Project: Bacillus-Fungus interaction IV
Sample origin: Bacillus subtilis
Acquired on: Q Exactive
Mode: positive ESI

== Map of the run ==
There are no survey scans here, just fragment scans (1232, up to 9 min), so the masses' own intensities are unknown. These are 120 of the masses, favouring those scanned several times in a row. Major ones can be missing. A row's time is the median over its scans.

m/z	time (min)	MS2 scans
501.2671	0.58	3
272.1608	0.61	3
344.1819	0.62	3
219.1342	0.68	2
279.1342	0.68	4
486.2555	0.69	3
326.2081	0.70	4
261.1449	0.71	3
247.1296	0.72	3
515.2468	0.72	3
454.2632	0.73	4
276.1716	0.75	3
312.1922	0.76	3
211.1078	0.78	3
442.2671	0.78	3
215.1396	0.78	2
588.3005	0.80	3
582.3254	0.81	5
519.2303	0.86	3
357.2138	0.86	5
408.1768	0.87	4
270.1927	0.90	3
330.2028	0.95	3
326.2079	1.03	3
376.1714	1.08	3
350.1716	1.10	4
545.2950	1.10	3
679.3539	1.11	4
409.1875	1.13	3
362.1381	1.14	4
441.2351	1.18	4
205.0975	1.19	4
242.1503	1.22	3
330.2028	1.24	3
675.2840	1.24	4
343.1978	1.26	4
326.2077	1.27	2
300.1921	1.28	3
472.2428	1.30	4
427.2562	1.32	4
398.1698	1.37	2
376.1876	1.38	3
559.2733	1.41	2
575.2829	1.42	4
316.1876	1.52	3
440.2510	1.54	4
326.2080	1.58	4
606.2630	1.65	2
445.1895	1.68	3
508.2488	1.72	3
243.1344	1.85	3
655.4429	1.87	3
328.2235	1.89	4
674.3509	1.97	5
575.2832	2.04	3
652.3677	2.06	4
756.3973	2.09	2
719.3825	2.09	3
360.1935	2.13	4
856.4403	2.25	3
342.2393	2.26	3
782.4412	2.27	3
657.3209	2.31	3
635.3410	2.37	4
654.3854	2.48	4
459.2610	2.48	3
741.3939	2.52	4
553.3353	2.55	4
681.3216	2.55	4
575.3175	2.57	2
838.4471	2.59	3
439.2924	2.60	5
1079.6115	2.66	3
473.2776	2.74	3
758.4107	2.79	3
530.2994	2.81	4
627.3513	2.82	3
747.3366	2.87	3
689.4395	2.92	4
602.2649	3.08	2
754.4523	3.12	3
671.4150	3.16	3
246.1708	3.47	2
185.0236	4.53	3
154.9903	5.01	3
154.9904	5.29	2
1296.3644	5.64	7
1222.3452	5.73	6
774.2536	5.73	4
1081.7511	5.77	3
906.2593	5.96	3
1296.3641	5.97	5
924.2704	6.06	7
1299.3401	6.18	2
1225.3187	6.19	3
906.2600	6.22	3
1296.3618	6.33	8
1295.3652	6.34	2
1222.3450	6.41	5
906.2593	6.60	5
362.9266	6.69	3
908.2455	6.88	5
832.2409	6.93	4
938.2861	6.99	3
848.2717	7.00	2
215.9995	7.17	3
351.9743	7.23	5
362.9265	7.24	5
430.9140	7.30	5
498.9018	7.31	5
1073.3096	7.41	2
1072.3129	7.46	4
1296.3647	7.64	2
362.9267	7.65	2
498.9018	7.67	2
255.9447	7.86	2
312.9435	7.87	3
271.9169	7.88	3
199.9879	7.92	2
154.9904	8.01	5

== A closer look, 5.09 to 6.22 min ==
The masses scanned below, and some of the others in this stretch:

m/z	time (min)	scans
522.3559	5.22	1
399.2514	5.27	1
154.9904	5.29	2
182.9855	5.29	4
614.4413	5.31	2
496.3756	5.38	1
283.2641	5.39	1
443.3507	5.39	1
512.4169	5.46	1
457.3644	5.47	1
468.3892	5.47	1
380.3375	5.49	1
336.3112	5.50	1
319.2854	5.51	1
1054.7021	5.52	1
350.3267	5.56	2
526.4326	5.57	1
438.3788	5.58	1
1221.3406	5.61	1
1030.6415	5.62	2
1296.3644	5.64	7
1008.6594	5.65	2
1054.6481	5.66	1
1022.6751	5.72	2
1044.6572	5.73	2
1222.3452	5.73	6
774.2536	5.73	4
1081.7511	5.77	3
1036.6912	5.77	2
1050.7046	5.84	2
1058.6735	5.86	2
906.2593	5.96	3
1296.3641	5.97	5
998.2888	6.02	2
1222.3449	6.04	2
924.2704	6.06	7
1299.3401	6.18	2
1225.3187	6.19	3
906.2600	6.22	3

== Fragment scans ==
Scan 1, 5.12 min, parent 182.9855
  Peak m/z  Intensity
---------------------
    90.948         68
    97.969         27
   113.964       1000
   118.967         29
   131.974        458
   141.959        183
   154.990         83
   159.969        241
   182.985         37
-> Likely inorganic or metal-containing ion. Estimated probability 0.80.

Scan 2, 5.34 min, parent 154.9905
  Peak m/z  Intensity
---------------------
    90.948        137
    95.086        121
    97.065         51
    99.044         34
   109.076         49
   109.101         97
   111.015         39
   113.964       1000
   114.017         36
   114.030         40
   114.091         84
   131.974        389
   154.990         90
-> Likely iron adduct ion: FeC4H7N2O+. Estimated probability 0.92.

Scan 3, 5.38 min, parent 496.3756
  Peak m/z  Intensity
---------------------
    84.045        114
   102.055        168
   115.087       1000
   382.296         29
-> Ion formula probably C27H50N3O5+. Estimated probability 0.62.
Assigned peaks: m/z 115.087 C5H11N2O+; m/z 102.055 C4H8NO2+; m/z 84.045 C4H6NO+

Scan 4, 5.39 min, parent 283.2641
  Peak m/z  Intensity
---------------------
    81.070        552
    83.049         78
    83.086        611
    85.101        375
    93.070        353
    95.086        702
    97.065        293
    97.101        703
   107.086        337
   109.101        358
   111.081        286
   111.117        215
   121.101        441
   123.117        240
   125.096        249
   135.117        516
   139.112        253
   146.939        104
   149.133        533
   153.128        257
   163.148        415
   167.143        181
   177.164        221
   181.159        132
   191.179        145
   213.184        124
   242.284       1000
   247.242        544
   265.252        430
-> Likely formula C18H34O2 ([M+H]+, ion C18H35O2+). Estimated probability 0.74.
Assigned peaks: m/z 265.252 C18H33O+ loss of H2O; m/z 247.242 C18H31+ loss of 2 H2O; m/z 181.159 C12H21O+; m/z 167.143 C11H19O+; m/z 153.128 C10H17O+; m/z 149.133 C11H17+; m/z 139.112 C9H15O+; m/z 135.117 C10H15+; m/z 125.096 C8H13O+; m/z 123.117 C9H15+; m/z 121.101 C9H13+; m/z 111.117 C8H15+; m/z 111.081 C7H11O+; m/z 109.101 C8H13+; m/z 107.086 C8H11+; m/z 97.101 C7H13+; m/z 97.065 C6H9O+; m/z 95.086 C7H11+; m/z 93.070 C7H9+; m/z 85.101 C6H13+; m/z 83.086 C6H11+; m/z 83.049 C5H7O+; m/z 81.070 C6H9+

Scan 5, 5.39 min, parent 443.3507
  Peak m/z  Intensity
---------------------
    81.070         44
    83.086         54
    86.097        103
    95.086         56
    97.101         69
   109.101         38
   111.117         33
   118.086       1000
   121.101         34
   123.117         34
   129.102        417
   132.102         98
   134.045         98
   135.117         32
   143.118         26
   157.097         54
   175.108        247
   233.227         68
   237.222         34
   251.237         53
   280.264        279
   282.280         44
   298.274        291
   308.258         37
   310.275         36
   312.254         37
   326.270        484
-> Likely formula C24H46N2O5 ([M+H]+, ion C24H47N2O5+). Estimated probability 0.87. Likely class: Carboxylic acids and derivatives. This scan alone may not settle the call.
Assigned peaks: m/z 326.270 C19H36NO3+; m/z 298.274 C18H36NO2+; m/z 282.280 C18H36NO+; m/z 280.264 C18H34NO+; m/z 251.237 C17H31O+; m/z 233.227 C17H29+; m/z 175.108 C7H15N2O3+; m/z 157.097 C7H13N2O2+; m/z 134.045 C4H8NO4+; m/z 132.102 C6H14NO2+; m/z 129.102 C6H13N2O+; m/z 118.086 C5H12NO2+; m/z 97.101 C7H13+; m/z 95.086 C7H11+; m/z 86.097 C5H12N+; m/z 83.086 C6H11+; m/z 81.070 C6H9+
Possible structures for C24H46N2O5 [M+H]+ (probability): 18% CCCCCCCCCCCCCCC(O)CC(=O)NCC(=O)NC(C(=O)O)C(C)C (in silico); 82% none of these

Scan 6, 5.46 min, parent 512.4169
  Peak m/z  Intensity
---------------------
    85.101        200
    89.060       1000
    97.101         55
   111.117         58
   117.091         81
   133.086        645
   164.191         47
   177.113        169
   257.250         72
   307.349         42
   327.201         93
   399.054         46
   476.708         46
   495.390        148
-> Tentatively Dodecylheptaglycol, CCCCCCCCCCCCOCCOCCOCCOCCOCCOCCOCCO or a related isomer (C26H54O8, [M+NH4]+). Estimated probability 0.70. Likely class: Organooxygen compounds.
Assigned peaks: m/z 495.390 C26H55O8+ loss of NH3; m/z 327.201 C14H31O8+; m/z 177.113 C8H17O4+; m/z 133.086 C6H13O3+; m/z 117.091 C6H13O2+; m/z 111.117 C8H15+; m/z 97.101 C7H13+; m/z 89.060 C4H9O2+; m/z 85.101 C6H13+

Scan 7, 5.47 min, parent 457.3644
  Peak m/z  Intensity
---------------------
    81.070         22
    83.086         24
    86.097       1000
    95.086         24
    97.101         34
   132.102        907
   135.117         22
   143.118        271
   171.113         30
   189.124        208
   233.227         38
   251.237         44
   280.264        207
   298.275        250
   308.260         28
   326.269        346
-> Likely formula C25H48N2O5 ([M+H]+, ion C25H49N2O5+). Estimated probability 0.79. Likely class: Carboxylic acids and derivatives.
Assigned peaks: m/z 326.269 C19H36NO3+; m/z 298.275 C18H36NO2+; m/z 280.264 C18H34NO+; m/z 251.237 C17H31O+; m/z 189.124 C8H17N2O3+; m/z 143.118 C7H15N2O+; m/z 132.102 C6H14NO2+; m/z 86.097 C5H12N+

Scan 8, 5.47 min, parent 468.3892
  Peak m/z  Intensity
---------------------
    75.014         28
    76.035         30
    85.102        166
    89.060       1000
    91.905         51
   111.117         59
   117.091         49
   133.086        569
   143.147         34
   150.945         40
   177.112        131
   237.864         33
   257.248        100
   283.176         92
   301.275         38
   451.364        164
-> Likely formula C24H50O7 ([M+NH4]+, ion C24H54NO7+). Estimated probability 0.81. Likely class: Organooxygen compounds.
Assigned peaks: m/z 451.364 C24H51O7+ loss of NH3; m/z 283.176 C12H27O7+; m/z 257.248 C16H33O2+; m/z 117.091 C6H13O2+; m/z 111.117 C8H15+; m/z 85.102 C6H13+
Possible structures for C24H50O7 [M+NH4]+ (probability): 38% Hexaethylene glycol monododecyl ether, CCCCCCCCCCCCOCCOCCOCCOCCOCCOCCO; 5% CCCCCCCCCCC(C)OCCOCCOCCOCCOCCOCCO (in silico); 57% none of these

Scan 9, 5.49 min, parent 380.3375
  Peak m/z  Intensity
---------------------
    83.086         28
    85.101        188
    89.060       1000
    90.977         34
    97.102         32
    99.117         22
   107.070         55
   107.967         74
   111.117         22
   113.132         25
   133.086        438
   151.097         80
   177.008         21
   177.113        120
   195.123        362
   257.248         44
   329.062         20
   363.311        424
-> Likely 3,6,9,12-Tetraoxatetracosan-1-ol, CCCCCCCCCCCCOCCOCCOCCOCCO or a close isomer (C20H42O5, [M+NH4]+). Estimated probability 0.83. Likely class: Organooxygen compounds.
Assigned peaks: m/z 363.311 C20H43O5+ loss of NH3; m/z 195.123 C8H19O5+; m/z 151.097 C6H15O4+; m/z 107.070 C4H11O3+; m/z 85.101 C6H13+

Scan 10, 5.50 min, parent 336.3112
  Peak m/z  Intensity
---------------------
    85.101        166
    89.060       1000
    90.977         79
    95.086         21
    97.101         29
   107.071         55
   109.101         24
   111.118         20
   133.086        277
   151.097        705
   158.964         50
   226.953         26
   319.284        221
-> Likely Triethylene Glycol Monododecyl Ether, CCCCCCCCCCCCOCCOCCOCCO or a close isomer (C18H38O4, [M+NH4]+). Estimated probability 0.72. Likely class: Organooxygen compounds.
Assigned peaks: m/z 319.284 C18H39O4+ loss of NH3; m/z 151.097 C6H15O4+; m/z 107.071 C4H11O3+; m/z 85.101 C6H13+

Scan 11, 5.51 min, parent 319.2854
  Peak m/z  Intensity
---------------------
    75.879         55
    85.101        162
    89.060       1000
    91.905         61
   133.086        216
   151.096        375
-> Elutes with scan 10, and the two masses fit one molecule, C18H38O4, as [M+NH4]+ there and [M+H]+ here. Likely Triethylene Glycol Monododecyl Ether, CCCCCCCCCCCCOCCOCCOCCO or a close isomer (C18H38O4, [M+H]+). Estimated probability 0.79. Likely class: Organooxygen compounds.
Assigned peaks: m/z 151.096 C6H15O4+; m/z 85.101 C6H13+

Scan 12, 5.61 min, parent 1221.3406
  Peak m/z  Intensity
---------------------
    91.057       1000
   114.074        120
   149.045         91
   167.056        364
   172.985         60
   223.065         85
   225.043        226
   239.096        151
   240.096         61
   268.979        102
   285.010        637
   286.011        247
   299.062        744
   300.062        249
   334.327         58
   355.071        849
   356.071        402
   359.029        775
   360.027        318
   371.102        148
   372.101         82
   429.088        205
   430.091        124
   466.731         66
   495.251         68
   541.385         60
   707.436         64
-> Likely siloxane background ion. Estimated probability 0.95.

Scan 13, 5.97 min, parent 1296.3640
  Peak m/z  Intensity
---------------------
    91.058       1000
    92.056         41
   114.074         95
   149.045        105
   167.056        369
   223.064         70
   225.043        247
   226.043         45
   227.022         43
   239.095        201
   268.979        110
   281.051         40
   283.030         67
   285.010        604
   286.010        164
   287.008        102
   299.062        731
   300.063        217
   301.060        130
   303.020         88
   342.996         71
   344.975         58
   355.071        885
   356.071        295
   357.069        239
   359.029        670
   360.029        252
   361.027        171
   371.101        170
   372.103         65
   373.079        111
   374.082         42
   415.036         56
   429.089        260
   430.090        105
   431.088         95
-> Likely siloxane background ion. Estimated probability 0.95.

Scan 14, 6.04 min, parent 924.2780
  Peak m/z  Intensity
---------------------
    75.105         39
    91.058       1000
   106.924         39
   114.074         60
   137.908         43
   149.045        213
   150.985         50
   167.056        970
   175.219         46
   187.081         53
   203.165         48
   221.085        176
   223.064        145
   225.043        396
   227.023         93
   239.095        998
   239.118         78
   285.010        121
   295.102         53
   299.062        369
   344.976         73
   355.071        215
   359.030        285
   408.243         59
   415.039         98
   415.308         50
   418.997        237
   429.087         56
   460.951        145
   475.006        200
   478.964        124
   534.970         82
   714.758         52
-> Likely siloxane background ion. Estimated probability 0.95.

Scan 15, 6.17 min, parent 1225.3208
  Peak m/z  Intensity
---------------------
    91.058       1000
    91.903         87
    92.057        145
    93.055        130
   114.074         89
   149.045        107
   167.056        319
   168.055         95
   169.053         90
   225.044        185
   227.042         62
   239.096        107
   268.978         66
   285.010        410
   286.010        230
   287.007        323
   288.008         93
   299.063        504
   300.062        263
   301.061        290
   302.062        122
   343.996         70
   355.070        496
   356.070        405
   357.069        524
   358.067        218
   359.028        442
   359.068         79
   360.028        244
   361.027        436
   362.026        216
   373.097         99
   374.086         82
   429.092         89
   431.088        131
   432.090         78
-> Fragments with one fitting formula: 168.055 C10H6N3+, 93.055 C3H9O3+.

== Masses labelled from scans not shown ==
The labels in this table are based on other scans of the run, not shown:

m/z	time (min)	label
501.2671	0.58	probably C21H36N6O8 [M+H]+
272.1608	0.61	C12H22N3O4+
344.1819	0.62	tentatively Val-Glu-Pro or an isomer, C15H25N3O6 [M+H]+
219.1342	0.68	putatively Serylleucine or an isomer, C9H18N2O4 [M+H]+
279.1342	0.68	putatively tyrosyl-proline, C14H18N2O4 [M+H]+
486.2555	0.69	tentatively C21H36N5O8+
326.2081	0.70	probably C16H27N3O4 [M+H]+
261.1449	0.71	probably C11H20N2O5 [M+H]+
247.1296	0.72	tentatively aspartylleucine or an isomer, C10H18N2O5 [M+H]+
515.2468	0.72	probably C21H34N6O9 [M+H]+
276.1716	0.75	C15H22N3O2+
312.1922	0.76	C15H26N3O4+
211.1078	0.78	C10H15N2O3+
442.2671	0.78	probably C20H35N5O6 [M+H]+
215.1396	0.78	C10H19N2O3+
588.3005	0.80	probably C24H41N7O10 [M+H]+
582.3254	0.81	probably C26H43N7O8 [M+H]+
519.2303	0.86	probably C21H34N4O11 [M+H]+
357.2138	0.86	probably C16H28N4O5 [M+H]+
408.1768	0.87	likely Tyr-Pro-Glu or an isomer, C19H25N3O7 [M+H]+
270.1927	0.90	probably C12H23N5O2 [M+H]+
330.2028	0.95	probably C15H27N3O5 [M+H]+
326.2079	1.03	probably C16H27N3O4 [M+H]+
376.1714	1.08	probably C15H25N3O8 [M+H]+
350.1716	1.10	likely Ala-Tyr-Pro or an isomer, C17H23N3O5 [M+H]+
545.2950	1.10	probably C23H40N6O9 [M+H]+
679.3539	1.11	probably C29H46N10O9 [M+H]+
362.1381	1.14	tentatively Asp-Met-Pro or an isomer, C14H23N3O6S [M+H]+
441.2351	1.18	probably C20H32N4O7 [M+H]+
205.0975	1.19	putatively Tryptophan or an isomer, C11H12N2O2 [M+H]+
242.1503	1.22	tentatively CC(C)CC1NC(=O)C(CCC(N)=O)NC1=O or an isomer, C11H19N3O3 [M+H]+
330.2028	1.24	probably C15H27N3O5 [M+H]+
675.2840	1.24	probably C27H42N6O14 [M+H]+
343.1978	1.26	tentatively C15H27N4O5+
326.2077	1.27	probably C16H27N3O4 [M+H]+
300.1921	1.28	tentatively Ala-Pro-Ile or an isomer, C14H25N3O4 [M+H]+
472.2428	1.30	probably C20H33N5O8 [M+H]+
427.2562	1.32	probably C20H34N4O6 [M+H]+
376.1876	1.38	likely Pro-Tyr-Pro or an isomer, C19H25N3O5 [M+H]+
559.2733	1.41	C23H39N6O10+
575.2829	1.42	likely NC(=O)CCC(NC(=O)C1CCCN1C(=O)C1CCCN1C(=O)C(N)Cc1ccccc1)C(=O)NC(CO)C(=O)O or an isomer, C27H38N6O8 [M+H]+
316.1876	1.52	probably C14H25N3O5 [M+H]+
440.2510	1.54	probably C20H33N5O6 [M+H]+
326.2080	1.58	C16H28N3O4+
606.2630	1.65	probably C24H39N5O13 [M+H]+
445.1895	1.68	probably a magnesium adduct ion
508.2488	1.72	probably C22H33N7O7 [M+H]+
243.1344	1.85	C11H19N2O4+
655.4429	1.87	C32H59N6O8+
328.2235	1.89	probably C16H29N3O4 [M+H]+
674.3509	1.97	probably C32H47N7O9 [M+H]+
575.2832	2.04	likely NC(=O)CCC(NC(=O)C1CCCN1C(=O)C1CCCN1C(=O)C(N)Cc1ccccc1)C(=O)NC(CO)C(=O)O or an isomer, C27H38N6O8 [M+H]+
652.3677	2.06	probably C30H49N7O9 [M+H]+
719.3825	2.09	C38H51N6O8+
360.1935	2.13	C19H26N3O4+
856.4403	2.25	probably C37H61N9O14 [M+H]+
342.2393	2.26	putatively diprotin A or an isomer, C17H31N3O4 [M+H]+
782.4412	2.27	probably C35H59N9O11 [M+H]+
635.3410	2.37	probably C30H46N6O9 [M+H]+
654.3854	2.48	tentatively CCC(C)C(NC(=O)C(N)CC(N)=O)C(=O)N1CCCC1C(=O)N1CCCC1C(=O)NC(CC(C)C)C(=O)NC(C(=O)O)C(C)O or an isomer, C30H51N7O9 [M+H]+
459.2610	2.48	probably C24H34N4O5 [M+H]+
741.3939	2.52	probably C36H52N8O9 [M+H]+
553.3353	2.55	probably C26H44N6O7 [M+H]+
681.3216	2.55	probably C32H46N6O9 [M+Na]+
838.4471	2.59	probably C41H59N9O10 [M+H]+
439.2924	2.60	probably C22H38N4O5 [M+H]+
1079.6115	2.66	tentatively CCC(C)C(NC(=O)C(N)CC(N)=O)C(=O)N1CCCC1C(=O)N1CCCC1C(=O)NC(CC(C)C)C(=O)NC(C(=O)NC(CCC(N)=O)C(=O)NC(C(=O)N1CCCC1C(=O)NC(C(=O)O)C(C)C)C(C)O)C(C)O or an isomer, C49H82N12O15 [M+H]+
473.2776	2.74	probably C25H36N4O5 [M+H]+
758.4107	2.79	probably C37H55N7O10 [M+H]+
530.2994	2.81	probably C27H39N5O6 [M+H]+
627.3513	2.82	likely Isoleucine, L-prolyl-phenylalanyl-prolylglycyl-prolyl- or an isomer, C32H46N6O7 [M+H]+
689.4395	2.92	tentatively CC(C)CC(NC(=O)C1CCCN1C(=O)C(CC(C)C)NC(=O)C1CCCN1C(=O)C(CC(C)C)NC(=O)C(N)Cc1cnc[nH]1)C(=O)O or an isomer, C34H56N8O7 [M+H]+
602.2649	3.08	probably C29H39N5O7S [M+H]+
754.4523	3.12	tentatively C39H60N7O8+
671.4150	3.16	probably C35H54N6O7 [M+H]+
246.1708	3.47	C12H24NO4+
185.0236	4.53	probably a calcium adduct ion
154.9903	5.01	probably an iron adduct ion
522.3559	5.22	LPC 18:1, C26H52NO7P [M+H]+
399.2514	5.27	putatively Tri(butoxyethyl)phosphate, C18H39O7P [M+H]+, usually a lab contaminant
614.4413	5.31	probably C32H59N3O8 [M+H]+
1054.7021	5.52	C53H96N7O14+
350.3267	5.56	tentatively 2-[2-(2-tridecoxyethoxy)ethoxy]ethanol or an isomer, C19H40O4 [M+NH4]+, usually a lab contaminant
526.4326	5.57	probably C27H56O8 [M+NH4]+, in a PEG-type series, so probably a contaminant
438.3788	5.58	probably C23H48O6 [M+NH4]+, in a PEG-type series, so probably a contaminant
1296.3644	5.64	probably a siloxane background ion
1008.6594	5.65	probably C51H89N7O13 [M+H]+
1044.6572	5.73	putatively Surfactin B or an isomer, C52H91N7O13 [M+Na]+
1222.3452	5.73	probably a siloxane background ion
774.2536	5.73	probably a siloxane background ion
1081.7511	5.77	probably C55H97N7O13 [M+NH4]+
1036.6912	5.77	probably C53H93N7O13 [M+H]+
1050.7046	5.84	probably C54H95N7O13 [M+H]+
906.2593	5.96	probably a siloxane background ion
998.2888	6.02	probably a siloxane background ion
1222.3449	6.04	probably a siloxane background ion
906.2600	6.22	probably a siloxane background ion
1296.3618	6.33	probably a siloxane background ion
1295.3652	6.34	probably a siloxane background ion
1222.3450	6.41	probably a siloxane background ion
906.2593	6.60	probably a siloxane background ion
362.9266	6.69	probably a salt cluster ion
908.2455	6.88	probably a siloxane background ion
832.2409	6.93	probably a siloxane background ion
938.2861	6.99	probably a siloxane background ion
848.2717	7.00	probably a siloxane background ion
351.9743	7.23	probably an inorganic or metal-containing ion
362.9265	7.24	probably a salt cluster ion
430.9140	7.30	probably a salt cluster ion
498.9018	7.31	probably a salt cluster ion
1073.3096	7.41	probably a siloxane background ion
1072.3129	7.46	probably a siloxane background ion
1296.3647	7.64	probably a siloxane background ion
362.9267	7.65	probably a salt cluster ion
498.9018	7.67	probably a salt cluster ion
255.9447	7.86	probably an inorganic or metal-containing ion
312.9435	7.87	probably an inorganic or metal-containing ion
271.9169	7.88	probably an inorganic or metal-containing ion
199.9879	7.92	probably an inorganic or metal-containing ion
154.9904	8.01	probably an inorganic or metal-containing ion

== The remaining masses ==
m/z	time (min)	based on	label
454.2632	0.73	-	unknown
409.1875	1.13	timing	probably [2M+H]+ of the molecule that gives 205.0975 (putatively Tryptophan or an isomer)
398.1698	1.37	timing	probably [M+Na]+ of the molecule that gives 376.1876 (likely Pro-Tyr-Pro or an isomer)
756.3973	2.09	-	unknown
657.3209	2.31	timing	probably [M+Na]+ of the molecule that gives 635.3410 (C30H46N6O9)
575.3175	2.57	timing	probably [M+Na]+ of the molecule that gives 553.3353 (C26H44N6O7)
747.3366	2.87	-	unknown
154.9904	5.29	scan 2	probably an iron adduct ion
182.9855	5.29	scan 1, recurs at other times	probably an inorganic or metal-containing ion (perhaps background, or a peak's tail)
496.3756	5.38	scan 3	tentatively C27H50N3O5+
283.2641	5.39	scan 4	probably C18H34O2 [M+H]+
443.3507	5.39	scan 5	probably C24H46N2O5 [M+H]+
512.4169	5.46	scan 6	tentatively Dodecylheptaglycol or an isomer, C26H54O8 [M+NH4]+, usually a lab contaminant
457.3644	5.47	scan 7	probably C25H48N2O5 [M+H]+
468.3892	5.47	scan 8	probably C24H50O7 [M+NH4]+
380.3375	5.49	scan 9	likely 3,6,9,12-Tetraoxatetracosan-1-ol or an isomer, C20H42O5 [M+NH4]+, usually a lab contaminant
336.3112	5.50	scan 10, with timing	probably [M+NH4]+ of the molecule that gives 319.2854 (likely Triethylene Glycol Monododecyl Ether or an isomer), usually a lab contaminant
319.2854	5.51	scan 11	likely Triethylene Glycol Monododecyl Ether or an isomer, C18H38O4 [M+H]+, usually a lab contaminant
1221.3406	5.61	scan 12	probably a siloxane background ion
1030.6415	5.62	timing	probably [M+Na]+ of the molecule that gives 1008.6594 (C51H89N7O13)
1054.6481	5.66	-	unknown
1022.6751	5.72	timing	probably [M+H]+ of the molecule that gives 1044.6572 (putatively Surfactin B or an isomer)
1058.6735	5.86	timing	probably [M+Na]+ of the molecule that gives 1036.6912 (C53H93N7O13)
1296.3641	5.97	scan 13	probably a siloxane background ion
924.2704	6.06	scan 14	probably a siloxane background ion
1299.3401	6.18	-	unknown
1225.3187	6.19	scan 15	unknown
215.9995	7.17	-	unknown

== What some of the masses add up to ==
- At 1.19 min, 2 masses probably come from one molecule, putatively Tryptophan or an isomer (C11H12N2O2): 205.0975 [M+H]+ and 409.1875 [2M+H]+.
- At 1.38 min, 2 masses probably come from one molecule, likely Pro-Tyr-Pro or an isomer (C19H25N3O5): 376.1876 [M+H]+ and 398.1698 [M+Na]+.
- At 2.37 min, 2 masses probably come from one molecule, C30H46N6O9: 635.3410 [M+H]+ and 657.3209 [M+Na]+.
- At 2.55 min, 2 masses probably come from one molecule, C26H44N6O7: 553.3353 [M+H]+ and 575.3175 [M+Na]+.
- At 5.51 min, 2 masses probably come from one molecule, likely Triethylene Glycol Monododecyl Ether or an isomer (C18H38O4), usually a lab contaminant: 319.2854 [M+H]+ and 336.3112 [M+NH4]+.
- At 5.65 min, 2 masses probably come from one molecule, C51H89N7O13: 1008.6594 [M+H]+ and 1030.6415 [M+Na]+.
- At 5.73 min, 2 masses probably come from one molecule, putatively Surfactin B or an isomer (C52H91N7O13): 1044.6572 [M+Na]+ and 1022.6751 [M+H]+.
- At 5.77 min, 2 masses probably come from one molecule, C53H93N7O13: 1036.6912 [M+H]+ and 1058.6735 [M+Na]+.